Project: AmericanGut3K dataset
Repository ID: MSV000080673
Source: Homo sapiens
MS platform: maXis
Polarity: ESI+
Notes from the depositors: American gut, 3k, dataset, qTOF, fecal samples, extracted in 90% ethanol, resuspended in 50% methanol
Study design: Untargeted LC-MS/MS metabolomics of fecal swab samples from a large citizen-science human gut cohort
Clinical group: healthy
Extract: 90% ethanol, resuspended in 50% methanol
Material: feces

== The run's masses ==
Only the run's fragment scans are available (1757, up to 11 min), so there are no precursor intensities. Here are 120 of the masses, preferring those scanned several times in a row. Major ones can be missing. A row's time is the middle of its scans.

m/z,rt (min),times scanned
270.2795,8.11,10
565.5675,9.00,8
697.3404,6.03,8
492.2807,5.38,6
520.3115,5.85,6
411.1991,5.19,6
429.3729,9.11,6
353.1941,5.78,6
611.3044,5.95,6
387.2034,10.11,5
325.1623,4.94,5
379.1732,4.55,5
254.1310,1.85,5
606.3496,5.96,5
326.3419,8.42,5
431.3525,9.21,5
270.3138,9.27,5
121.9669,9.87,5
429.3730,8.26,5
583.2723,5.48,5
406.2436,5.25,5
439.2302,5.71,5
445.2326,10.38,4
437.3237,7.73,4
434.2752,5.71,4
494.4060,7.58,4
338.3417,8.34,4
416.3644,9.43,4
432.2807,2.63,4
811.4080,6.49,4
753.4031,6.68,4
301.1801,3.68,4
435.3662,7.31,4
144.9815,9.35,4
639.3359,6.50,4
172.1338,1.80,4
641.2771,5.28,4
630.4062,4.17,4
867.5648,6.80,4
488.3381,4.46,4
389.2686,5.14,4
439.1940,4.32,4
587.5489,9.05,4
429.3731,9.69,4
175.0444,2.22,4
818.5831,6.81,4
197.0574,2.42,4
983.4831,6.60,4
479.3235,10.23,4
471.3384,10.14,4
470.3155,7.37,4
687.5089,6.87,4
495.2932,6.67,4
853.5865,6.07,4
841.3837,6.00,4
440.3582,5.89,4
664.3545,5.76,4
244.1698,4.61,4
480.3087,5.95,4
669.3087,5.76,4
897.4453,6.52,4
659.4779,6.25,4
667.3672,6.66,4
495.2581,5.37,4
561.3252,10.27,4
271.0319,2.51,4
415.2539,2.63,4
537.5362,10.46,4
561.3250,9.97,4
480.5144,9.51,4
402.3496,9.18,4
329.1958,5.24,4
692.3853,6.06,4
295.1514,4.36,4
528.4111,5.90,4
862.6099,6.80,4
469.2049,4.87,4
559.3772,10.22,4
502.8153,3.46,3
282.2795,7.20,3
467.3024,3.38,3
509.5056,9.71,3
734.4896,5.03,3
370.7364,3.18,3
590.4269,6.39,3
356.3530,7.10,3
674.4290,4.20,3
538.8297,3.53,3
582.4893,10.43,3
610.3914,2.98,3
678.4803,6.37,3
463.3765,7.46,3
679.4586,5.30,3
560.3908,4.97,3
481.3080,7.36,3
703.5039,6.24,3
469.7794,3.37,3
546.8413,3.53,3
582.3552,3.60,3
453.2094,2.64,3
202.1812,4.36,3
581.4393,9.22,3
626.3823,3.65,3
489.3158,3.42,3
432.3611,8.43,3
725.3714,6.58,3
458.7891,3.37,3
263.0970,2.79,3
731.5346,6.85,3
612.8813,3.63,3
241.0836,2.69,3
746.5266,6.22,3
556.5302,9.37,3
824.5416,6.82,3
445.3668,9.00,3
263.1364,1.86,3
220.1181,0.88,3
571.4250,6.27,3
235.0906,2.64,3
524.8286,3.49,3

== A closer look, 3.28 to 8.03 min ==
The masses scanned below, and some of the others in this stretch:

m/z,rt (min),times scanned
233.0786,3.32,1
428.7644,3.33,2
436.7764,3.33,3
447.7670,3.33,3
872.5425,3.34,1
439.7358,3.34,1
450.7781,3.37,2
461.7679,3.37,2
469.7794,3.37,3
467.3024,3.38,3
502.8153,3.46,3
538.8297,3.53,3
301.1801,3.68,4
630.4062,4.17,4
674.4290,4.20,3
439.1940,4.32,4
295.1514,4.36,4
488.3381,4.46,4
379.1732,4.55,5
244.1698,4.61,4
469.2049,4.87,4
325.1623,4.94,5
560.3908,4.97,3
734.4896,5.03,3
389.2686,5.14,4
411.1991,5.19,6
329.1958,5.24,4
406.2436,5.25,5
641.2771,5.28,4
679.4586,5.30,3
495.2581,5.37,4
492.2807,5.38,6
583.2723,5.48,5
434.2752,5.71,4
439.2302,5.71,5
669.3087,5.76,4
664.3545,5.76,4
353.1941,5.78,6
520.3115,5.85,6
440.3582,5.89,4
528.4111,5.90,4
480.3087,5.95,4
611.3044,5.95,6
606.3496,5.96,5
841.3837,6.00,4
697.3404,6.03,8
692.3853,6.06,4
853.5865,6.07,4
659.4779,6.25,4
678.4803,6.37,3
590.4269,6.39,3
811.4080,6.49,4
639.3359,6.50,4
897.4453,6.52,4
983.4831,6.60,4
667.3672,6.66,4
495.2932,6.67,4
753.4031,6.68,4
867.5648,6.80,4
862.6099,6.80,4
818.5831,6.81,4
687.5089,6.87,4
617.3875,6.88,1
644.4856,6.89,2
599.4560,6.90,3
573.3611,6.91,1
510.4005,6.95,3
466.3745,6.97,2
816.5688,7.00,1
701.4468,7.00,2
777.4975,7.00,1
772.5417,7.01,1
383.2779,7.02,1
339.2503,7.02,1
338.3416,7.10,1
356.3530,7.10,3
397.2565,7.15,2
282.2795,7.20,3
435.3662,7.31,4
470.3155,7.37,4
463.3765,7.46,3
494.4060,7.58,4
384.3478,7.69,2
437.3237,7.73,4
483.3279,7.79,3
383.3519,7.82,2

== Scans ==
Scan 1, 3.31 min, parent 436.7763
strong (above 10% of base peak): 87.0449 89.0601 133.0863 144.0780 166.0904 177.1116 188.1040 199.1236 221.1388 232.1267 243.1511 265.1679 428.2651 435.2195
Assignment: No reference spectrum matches. No formula scored well. By mass alone: 89.0601 C4H9O2+, 87.0449 C4H7O2+. Possible markers: 89.0601 (polyethylene glycol unit).

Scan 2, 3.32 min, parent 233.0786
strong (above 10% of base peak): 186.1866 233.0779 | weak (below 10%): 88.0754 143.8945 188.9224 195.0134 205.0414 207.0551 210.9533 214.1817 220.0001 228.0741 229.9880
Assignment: Tentative composition C11H14NaO4+. This scan alone may not settle the call.

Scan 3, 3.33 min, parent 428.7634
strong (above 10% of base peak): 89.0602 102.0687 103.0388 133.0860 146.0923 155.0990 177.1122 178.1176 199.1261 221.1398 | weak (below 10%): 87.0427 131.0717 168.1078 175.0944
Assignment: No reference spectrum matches. No formula scored well. By mass alone: 103.0388 C4H7O3+, 89.0602 C4H9O2+. Possible markers: 89.0602 (polyethylene glycol unit).

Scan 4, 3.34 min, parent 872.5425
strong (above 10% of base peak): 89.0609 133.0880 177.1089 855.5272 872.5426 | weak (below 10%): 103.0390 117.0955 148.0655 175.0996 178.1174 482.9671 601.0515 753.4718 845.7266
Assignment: Tentative composition C38H82NO20+.

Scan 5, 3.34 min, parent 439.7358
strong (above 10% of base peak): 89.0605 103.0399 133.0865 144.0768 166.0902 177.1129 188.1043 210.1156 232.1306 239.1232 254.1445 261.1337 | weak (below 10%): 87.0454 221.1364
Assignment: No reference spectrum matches. No formula scored well. By mass alone: 89.0605 C4H9O2+. Possible markers: 89.0605 (polyethylene glycol unit).

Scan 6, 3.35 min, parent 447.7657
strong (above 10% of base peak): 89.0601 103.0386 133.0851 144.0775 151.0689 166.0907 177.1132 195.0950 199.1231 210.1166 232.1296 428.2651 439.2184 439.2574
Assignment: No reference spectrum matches. No formula scored well. By mass alone: 103.0386 C4H7O3+, 89.0601 C4H9O2+. Possible markers: 89.0601 (polyethylene glycol unit).

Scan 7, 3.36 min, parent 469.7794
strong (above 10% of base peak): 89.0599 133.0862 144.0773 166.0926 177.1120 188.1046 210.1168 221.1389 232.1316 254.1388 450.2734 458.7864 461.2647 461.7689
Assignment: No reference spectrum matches. No formula scored well. By mass alone: 89.0599 C4H9O2+. Possible markers: 89.0599 (polyethylene glycol unit).

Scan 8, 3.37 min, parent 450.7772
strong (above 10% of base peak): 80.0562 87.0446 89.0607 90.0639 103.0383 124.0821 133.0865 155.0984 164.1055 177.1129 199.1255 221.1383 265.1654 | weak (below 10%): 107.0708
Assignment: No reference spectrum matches. No formula scored well. By mass alone: 107.0708 C4H11O3+, 103.0383 C4H7O3+, 87.0446 C4H7O2+.

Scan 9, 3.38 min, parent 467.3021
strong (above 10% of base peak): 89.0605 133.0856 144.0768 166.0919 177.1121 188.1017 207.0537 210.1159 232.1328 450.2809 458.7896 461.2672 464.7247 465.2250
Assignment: Tentative composition C26H43O7+. This scan alone may not settle the call.

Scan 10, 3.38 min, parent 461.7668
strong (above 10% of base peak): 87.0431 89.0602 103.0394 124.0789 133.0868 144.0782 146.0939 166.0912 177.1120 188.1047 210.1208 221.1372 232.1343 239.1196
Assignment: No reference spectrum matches. No formula scored well. By mass alone: 103.0394 C4H7O3+, 89.0602 C4H9O2+, 87.0431 C4H7O2+. Possible markers: 89.0602 (polyethylene glycol unit).

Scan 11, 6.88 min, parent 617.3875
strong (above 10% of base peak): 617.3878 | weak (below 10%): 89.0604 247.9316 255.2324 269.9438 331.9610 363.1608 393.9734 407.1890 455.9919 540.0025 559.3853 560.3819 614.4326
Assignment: Tentative composition C30H58NaO11+. This scan alone may not settle the call.

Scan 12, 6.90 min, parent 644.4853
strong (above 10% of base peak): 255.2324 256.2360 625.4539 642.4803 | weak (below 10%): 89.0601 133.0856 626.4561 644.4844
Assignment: Tentative composition C34H71KNO7+. This ion alone may not settle the call. (p = 0.74).
Assigned peaks: 255.2324 = C16H31O2+

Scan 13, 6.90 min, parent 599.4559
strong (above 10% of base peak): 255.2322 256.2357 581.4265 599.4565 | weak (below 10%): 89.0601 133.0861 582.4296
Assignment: Tentative composition C31H65O10+. What was isolated is the M+2 isotope of that ion. (p = 0.69)

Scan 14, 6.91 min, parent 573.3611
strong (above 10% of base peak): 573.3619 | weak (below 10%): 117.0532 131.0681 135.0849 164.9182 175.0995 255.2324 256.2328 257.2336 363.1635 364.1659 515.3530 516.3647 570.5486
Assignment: Likely formula C28H54O10 ([M+Na]+, ion C28H54NaO10+). (p = 0.86).
Structure candidates for C28H54O10 [M+Na]+, most likely first: CCCCCCCCCCCCCC(=O)OCCOCCOCCOCCOCCOCCOCC(=O)O (in silico) (22%); none of these (78%)
Assigned peaks: 573.3619 = C28H54NaO10+ (precursor); 515.3530 = C26H52NaO8+ loss of C2H2O2; 255.2324 = C16H31O2+

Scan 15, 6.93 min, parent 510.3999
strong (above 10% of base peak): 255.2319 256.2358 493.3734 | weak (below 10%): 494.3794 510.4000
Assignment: [M+NH4]+ of C26H52O8; a weak lead is CCCCCCCCCCCCCC(=O)OCCOCCOCCOCCOCCOCCO or something close to it. (p = 0.60).
Assigned peaks: 510.4000 = C26H56NO8+ (precursor); 493.3734 = C26H53O8+ loss of NH3; 255.2319 = C16H31O2+

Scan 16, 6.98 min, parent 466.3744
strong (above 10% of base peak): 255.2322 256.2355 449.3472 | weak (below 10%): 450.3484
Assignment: [M+NH4]+ of C24H48O7; a weak lead is CCCCCCCCCCCCCC(=O)OCCOCCOCCOCCOCCO or something close to it. (p = 0.67). Likely class: Fatty Acyls.
Assigned peaks: 449.3472 = C24H49O7+ loss of NH3; 255.2322 = C16H31O2+

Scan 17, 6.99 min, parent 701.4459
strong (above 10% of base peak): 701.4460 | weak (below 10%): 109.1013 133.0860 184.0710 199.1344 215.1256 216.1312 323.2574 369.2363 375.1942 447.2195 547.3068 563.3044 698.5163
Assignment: Tentative composition C35H66NaO12+. This ion alone may not settle the call.

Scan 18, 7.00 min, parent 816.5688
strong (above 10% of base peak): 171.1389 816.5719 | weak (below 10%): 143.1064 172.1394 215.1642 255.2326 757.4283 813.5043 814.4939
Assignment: Composition C40H82NO15+; not identified further. This scan alone may not settle the call.

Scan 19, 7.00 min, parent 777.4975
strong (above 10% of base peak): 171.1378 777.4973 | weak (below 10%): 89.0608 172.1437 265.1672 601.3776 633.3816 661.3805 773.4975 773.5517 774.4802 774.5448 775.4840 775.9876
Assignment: Tentative composition C38H74NaO14+. This scan alone may not settle the call.

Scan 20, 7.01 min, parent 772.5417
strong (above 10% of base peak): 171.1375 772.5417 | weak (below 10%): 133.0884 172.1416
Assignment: [M+NH4]+ of C38H74O14; best candidate, uncertain: CCCCCCCC(=O)OCCOCCOCCOCCOCCOCCOCCOCCOCCOCCOCCOC(=O)CCCCCCC. (p = 0.70). Likely class: Glycerolipids.
Structure candidates for C38H74O14 [M+NH4]+, most likely first: CCCCCCCC(=O)OCCOCCOCCOCCOCCOCCOCCOCCOCCOCCOCCOC(=O)CCCCCCC (70%); CCCCCCCC(=O)OCCOCCOCCOCCOCCOCCOCCOCCOCCOCCOCCOC(=O)C(CC)CCCC (6%); CCCCC(CC)C(=O)OCCOCCOCCOCCOCCOCCOCCOCCOCCOCCOCCOC(=O)C(CC)CCCC (4%); none of these (20%)
Assigned peaks: 772.5417 = C38H78NO14+ (precursor); 171.1375 = C10H19O2+

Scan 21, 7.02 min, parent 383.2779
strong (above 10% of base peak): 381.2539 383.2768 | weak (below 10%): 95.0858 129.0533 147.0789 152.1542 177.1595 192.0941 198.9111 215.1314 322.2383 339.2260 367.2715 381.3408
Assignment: Tentative composition C22H39O5+. This scan alone may not settle the call.

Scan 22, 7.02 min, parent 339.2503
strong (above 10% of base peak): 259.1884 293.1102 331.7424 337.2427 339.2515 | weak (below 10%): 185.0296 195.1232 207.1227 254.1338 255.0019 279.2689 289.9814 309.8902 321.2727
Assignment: Tentative composition C20H35O4+. This scan alone may not settle the call.

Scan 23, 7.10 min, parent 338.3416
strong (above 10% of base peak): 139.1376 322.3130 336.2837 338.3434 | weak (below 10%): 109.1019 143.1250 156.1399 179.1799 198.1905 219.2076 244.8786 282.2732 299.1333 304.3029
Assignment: Composition C22H44NO+; not identified further. This scan alone may not settle the call.

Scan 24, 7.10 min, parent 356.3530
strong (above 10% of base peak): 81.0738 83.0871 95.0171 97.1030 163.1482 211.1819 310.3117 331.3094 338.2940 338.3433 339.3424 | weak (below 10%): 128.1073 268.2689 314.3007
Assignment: Composition C22H46NO2+; not identified further.

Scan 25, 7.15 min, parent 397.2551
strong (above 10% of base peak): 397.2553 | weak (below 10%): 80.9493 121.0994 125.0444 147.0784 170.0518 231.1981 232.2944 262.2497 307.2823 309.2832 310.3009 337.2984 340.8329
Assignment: Tentative composition C20H38NaO6+. This ion alone may not settle the call.

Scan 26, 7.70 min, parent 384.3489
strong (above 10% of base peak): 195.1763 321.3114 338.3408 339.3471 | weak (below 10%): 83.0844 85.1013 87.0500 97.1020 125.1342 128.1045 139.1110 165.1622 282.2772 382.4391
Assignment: Tentative composition C23H46NO3+. (p = 0.87).
Assigned peaks: 338.3408 = C22H44NO+ loss of CH2O2; 282.2772 = C18H36NO+ loss of C5H10O2; 139.1110 = C9H15O+; 97.1020 = C7H13+; 85.1013 = C6H13+; 83.0844 = C6H11+

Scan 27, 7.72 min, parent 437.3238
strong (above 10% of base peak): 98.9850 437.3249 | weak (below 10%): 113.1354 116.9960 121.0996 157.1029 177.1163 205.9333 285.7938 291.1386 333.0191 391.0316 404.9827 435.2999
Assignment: Tentative composition C24H46NaO5+. This ion alone may not settle the call.

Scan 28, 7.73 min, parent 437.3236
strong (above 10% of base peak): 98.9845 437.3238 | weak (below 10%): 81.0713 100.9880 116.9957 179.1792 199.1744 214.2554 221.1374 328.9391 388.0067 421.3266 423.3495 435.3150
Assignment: Tentative composition C24H46NaO5+. This ion alone may not settle the call. (p = 0.67).
Assigned peaks: 437.3238 = C24H46NaO5+ (precursor); 179.1792 = C13H23+

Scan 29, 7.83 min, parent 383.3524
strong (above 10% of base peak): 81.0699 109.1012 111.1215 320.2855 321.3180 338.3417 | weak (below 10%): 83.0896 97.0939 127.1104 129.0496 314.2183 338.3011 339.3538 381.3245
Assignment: Tentative composition C24H47O3+. (p = 0.81).
Structure candidates for C24H46O3 [M+H]+, most likely first: 4-(oxolan-2-yl)butan-2-yl hexadecanoate, CCCCCCCCCCCCCCCC(=O)OC(C)CCC1CCCO1 (14%); CCC(CC(C)C1CCC(O)CC1)C1CCC(OC(C)OC(C)(C)C)CC1 (4%); none of these (82%)
Assigned peaks: 109.1012 = C8H13+; 81.0699 = C6H9+

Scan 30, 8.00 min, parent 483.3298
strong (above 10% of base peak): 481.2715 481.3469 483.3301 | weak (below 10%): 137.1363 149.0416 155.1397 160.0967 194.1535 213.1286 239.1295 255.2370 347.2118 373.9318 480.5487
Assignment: Tentative composition C25H48NaO7+. This ion alone may not settle the call.

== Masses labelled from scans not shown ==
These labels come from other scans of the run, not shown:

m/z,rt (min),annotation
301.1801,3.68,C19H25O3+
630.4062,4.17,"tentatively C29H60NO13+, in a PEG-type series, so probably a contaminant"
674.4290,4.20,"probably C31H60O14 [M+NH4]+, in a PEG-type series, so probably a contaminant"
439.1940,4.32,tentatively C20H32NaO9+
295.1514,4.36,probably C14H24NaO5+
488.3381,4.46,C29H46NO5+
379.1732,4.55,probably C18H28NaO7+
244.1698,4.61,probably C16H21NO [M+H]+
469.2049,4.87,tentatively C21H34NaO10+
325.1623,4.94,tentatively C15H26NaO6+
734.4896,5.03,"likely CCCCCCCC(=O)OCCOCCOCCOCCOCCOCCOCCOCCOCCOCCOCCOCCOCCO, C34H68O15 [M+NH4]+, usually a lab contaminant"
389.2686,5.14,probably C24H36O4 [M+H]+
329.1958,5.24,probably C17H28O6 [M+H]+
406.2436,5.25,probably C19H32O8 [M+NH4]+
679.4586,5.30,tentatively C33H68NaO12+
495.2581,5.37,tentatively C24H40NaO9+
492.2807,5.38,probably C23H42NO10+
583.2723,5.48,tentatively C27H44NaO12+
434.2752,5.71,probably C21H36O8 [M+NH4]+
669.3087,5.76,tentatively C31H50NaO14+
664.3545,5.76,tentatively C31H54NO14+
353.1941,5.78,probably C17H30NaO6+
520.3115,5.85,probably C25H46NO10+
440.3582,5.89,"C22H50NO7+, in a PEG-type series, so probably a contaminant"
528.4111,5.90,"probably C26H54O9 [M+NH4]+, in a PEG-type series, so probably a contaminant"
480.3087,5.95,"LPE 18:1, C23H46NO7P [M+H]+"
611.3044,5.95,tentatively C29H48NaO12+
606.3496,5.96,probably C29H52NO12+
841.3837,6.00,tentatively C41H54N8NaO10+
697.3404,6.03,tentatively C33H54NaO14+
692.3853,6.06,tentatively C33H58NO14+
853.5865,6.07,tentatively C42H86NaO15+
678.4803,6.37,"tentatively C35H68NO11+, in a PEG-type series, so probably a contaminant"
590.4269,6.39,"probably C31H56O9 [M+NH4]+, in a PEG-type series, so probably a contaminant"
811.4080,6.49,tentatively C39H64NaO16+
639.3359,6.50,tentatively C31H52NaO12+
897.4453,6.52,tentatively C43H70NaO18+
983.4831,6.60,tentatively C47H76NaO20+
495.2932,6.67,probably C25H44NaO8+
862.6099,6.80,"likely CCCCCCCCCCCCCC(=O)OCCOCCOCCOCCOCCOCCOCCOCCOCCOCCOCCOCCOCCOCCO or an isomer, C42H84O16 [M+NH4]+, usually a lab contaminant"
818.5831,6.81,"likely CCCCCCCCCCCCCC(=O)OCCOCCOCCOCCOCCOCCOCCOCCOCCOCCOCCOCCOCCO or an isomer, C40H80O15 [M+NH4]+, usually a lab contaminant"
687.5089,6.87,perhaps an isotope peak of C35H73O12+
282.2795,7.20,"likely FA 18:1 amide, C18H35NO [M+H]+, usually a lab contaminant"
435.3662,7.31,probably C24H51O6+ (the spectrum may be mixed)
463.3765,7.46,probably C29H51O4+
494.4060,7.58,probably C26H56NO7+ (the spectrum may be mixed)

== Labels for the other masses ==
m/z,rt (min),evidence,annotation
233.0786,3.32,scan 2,tentatively C11H14NaO4+
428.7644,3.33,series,"likely an ethoxylated polymer, one of a series 44.026 Da apart in neutral mass"
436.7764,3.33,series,"likely an ethoxylated polymer, one of a series 44.026 Da apart in neutral mass"
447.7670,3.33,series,"likely an ethoxylated polymer, one of a series 44.026 Da apart in neutral mass"
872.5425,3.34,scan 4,tentatively C38H82NO20+
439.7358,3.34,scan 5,unassigned
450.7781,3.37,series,"likely an ethoxylated polymer, one of a series 44.026 Da apart in neutral mass"
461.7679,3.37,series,"likely an ethoxylated polymer, one of a series 44.026 Da apart in neutral mass"
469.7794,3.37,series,"likely an ethoxylated polymer, one of a series 44.026 Da apart in neutral mass"
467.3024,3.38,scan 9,"tentatively C26H43O7+, in a PEG-type series, so probably a contaminant"
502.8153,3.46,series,"likely an ethoxylated polymer, one of a series 44.026 Da apart in neutral mass"
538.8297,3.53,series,"likely an ethoxylated polymer, one of a series 44.026 Da apart in neutral mass"
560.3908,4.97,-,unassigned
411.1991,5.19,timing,probably [M+Na]+ of the molecule that gives 406.2436 (C19H32O8)
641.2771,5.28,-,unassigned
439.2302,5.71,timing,probably [M+Na]+ of the molecule that gives 434.2752 (C21H36O8)
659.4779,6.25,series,"likely an ethoxylated polymer, one of a series 44.026 Da apart in neutral mass"
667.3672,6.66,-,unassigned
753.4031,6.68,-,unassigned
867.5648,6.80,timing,"probably [M+Na]+ of the molecule that gives 862.6099 (C42H84O16), usually a lab contaminant"
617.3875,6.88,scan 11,tentatively C30H58NaO11+
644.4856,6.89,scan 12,tentatively C34H71KNO7+
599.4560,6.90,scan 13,perhaps an isotope peak of C31H65O10+
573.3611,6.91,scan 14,probably C28H54O10 [M+Na]+
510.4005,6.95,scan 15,"tentatively CCCCCCCCCCCCCC(=O)OCCOCCOCCOCCOCCOCCO or an isomer, C26H52O8 [M+NH4]+, usually a lab contaminant"
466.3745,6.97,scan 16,"tentatively CCCCCCCCCCCCCC(=O)OCCOCCOCCOCCOCCO or an isomer, C24H48O7 [M+NH4]+, usually a lab contaminant"
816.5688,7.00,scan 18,probably C40H82NO15+
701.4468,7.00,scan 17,tentatively C35H66NaO12+
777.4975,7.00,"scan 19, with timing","probably [M+Na]+ of the molecule that gives 772.5417 (C38H74O14), usually a lab contaminant"
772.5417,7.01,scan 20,"tentatively CCCCCCCC(=O)OCCOCCOCCOCCOCCOCCOCCOCCOCCOCCOCCOC(=O)CCCCCCC, C38H74O14 [M+NH4]+, usually a lab contaminant"
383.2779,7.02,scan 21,tentatively C22H39O5+
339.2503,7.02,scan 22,tentatively C20H35O4+
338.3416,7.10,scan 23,probably C22H44NO+
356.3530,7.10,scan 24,probably C22H46NO2+
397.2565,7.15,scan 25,tentatively C20H38NaO6+
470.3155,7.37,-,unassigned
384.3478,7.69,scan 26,tentatively C23H46NO3+
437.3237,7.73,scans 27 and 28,tentatively C24H46NaO5+
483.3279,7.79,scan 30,tentatively C25H48NaO7+
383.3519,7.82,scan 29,tentatively C24H47O3+

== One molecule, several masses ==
- At 5.25 min, 2 masses probably come from one molecule, C19H32O8: 406.2436 [M+NH4]+ and 411.1991 [M+Na]+.
- At 5.71 min, 2 masses probably come from one molecule, C21H36O8: 434.2752 [M+NH4]+ and 439.2302 [M+Na]+.
- At 6.80 min, 2 masses probably come from one molecule, likely CCCCCCCCCCCCCC(=O)OCCOCCOCCOCCOCCOCCOCCOCCOCCOCCOCCOCCOCCOCCO or an isomer (C42H84O16), usually a lab contaminant: 862.6099 [M+NH4]+ and 867.5648 [M+Na]+.
- At 7.01 min, 2 masses probably come from one molecule, tentatively CCCCCCCC(=O)OCCOCCOCCOCCOCCOCCOCCOCCOCCOCCOCCOC(=O)CCCCCCC (C38H74O14), usually a lab contaminant: 772.5417 [M+NH4]+ and 777.4975 [M+Na]+.